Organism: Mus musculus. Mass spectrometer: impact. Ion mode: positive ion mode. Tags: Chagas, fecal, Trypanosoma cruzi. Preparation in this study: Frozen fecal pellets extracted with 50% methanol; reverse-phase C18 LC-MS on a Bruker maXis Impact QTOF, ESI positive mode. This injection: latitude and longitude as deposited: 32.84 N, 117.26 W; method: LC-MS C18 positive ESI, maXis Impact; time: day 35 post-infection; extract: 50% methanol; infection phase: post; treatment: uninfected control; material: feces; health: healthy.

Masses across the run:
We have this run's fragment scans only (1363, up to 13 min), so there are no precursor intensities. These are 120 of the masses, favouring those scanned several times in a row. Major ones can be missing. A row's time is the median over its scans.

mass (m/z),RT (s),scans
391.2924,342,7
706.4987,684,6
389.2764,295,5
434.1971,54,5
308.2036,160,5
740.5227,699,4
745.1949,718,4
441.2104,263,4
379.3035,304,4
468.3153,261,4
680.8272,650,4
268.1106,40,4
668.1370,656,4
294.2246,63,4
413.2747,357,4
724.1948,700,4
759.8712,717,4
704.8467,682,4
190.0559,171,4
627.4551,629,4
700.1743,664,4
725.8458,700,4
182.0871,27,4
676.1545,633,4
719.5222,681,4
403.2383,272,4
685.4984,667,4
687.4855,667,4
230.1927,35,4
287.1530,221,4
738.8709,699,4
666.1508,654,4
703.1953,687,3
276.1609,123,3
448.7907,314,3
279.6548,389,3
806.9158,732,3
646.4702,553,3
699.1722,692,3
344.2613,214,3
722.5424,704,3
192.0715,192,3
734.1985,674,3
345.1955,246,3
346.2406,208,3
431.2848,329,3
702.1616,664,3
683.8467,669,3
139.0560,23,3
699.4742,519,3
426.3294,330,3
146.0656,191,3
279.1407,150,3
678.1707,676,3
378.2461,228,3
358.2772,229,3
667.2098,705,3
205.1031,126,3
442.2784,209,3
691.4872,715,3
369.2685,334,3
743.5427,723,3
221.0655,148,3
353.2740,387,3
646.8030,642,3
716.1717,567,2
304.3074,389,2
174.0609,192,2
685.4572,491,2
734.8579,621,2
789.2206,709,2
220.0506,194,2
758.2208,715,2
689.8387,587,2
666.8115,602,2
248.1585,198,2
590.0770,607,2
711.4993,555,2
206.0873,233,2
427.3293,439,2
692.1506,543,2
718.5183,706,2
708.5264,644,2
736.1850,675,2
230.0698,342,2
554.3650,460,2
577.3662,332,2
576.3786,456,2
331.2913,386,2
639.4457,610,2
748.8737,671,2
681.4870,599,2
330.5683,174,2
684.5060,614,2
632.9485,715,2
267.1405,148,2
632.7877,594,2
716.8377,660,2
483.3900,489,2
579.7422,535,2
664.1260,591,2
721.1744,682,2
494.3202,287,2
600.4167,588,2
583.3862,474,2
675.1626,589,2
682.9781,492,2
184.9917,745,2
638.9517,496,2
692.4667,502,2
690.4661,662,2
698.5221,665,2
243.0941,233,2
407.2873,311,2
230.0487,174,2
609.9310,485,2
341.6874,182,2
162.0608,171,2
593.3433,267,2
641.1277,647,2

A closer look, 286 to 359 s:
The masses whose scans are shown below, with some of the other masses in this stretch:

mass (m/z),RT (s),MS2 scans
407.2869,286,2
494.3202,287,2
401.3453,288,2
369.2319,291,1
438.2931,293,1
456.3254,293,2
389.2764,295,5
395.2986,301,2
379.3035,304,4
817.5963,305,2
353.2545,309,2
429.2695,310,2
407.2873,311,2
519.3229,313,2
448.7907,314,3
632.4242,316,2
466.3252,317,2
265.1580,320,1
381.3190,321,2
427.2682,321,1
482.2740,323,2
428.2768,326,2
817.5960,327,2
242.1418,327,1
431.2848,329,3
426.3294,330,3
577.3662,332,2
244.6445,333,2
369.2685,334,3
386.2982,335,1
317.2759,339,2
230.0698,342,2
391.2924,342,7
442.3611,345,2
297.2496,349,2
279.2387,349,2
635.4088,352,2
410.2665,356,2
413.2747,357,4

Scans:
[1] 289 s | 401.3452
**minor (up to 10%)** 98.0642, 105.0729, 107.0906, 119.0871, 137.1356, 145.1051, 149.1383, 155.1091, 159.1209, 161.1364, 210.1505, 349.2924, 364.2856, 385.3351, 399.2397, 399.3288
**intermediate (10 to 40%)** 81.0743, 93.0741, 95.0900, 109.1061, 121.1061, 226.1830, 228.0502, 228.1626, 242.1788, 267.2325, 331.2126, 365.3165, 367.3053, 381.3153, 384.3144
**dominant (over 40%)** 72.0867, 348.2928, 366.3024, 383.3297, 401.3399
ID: Unassigned.

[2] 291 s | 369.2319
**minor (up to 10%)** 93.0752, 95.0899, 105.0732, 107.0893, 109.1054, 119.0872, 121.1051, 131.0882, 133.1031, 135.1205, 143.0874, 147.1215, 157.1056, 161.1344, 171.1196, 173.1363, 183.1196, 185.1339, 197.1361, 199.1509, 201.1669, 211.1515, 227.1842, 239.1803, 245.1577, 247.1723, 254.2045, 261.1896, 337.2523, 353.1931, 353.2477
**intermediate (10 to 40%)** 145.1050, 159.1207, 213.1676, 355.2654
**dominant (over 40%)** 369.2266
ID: No confident match or formula.

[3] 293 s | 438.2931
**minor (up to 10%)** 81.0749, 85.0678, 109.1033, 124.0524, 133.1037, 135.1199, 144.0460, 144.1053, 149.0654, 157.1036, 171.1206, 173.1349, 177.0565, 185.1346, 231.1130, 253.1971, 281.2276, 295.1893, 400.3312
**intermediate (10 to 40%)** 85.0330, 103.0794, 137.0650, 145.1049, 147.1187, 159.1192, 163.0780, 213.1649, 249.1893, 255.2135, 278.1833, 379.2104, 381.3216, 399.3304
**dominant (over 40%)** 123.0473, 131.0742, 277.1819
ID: No confident match or formula.

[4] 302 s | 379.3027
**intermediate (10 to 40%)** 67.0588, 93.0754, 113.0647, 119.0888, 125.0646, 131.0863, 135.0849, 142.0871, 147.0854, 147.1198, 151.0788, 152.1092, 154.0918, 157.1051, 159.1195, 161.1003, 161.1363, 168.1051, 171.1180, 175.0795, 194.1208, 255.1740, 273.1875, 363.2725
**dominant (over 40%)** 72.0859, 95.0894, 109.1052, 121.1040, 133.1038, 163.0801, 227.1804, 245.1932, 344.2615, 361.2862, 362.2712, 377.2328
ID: Unknown.

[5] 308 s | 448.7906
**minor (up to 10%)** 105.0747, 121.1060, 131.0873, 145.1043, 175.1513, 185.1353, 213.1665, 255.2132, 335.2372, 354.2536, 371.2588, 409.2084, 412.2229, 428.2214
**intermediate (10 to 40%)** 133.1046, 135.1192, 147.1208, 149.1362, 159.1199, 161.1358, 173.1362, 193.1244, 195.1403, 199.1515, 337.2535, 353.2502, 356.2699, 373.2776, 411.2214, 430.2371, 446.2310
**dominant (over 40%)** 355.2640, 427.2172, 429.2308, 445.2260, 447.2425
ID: Not annotated.

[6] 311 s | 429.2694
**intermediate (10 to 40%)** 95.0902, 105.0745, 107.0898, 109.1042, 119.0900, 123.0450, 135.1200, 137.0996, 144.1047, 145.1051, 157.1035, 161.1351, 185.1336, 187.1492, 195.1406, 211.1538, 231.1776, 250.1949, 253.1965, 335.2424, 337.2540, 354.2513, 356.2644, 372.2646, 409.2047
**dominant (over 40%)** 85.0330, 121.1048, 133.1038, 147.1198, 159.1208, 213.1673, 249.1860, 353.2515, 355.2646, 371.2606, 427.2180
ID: Best ion formula, uncertain: C26H37O5+. A better scan would help confirm this.

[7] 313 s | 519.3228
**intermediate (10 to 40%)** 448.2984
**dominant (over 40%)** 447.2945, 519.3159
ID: Likely formula C24H48O10 ([M+Na]+, ion C24H48NaO10+). (p = 0.85). Likely class: Carboxylic acids and derivatives.
Chance of each structure for C24H48O10 [M+Na]+: CC(O)COC(C)COC(C)COC(C)COC(C)COC(C)COC(C)COCCC(=O)O: 0.22; CC(O)COC(C)COC(C)COC(C)COC(C)COC(C)COC(C)COC(C)C(=O)O (in silico): 0.04; CCCCCCCOCCOCCOCCOCCOCCOCCOCCOCCC(=O)O: 0.03; CC(CO)OCC(C)OCC(C)OCC(C)OCC(C)OCC(C)OCC(C)OCCC(=O)O (in silico): 0.03; something else: 0.68

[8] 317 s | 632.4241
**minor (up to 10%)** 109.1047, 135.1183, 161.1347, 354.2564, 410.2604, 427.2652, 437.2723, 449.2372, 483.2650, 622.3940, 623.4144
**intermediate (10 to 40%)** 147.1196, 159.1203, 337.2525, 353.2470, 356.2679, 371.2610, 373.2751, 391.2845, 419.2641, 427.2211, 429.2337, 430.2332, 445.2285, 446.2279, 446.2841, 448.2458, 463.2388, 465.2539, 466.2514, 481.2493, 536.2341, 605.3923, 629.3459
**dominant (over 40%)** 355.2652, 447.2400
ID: Unknown.

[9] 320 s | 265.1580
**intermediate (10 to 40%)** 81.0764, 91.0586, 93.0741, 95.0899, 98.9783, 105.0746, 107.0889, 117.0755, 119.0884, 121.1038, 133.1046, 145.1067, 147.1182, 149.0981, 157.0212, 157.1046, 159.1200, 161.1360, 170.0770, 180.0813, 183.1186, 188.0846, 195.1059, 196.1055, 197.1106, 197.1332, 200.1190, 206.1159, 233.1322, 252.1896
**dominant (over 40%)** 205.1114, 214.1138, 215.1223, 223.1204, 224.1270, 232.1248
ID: Best ion formula, uncertain: C19H21O+. The call may need more than this one scan. Much of the strong signal is not assigned to this ion.

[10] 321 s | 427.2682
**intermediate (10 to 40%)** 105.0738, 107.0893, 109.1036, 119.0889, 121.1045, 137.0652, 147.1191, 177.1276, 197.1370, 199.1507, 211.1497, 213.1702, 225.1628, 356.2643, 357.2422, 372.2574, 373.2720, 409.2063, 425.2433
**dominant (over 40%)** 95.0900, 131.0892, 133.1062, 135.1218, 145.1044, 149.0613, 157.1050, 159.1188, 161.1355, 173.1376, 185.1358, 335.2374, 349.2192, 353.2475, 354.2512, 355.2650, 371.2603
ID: Precursor loses C6H6 to 349.2192.

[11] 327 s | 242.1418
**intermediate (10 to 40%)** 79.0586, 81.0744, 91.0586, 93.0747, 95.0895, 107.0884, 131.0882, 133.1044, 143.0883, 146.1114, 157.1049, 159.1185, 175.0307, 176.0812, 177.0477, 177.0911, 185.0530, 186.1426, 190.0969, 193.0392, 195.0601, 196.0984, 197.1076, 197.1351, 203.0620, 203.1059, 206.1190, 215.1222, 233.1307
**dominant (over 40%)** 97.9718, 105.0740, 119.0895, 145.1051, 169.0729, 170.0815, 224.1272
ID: Best ion formula, uncertain: C12H20NO4+. A better scan would help confirm this. Much of the strong signal is not assigned to this ion.

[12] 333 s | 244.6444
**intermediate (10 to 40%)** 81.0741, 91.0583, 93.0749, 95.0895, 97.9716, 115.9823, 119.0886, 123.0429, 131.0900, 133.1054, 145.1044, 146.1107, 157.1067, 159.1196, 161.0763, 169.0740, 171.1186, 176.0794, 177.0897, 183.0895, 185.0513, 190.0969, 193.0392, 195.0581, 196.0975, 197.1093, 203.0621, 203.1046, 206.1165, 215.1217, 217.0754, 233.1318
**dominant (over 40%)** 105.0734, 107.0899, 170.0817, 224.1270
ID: Not annotated.

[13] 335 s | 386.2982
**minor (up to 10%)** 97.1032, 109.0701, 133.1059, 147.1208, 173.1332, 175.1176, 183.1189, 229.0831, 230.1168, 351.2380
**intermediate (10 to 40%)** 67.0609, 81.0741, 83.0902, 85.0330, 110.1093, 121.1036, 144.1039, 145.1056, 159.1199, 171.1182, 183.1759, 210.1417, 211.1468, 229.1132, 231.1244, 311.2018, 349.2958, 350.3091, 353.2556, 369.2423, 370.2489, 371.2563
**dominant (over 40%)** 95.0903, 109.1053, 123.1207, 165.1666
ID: Unknown.

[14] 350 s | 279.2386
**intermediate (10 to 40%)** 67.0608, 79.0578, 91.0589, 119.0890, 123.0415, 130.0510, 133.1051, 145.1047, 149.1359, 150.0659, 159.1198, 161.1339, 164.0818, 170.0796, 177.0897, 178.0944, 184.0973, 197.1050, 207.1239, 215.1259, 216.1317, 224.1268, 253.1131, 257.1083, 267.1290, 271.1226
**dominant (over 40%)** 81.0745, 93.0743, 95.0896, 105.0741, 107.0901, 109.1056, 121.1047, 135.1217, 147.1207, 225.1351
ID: Unknown.

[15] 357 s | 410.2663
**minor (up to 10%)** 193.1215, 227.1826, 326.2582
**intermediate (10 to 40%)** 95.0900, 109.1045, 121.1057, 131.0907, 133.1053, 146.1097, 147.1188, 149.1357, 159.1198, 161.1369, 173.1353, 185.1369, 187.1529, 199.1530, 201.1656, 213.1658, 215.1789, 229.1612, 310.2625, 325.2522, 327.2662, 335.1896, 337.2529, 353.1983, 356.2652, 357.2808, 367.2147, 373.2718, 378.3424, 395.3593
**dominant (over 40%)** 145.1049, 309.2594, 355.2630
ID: Unassigned.

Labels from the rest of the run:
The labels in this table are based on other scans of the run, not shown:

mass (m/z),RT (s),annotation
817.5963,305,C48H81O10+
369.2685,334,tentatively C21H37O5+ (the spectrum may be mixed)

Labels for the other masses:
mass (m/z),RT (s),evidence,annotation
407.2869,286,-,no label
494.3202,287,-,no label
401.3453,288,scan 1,no label
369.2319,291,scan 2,no label
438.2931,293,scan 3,no label
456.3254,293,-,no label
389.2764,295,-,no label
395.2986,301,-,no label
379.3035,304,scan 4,no label
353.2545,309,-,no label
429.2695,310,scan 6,tentatively C26H37O5+
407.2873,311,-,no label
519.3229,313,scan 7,probably C24H48O10 [M+Na]+
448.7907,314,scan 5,no label
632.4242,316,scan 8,no label
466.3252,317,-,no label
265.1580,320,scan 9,tentatively C19H21O+ (the spectrum may be mixed)
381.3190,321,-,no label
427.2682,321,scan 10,no label
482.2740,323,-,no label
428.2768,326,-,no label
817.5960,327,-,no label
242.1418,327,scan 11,tentatively C12H20NO4+ (the spectrum may be mixed)
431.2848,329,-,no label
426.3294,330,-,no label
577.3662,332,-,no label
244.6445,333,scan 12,no label
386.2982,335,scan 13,no label
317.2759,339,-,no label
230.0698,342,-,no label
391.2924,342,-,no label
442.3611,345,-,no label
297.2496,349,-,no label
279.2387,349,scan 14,no label
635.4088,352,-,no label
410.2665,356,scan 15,no label
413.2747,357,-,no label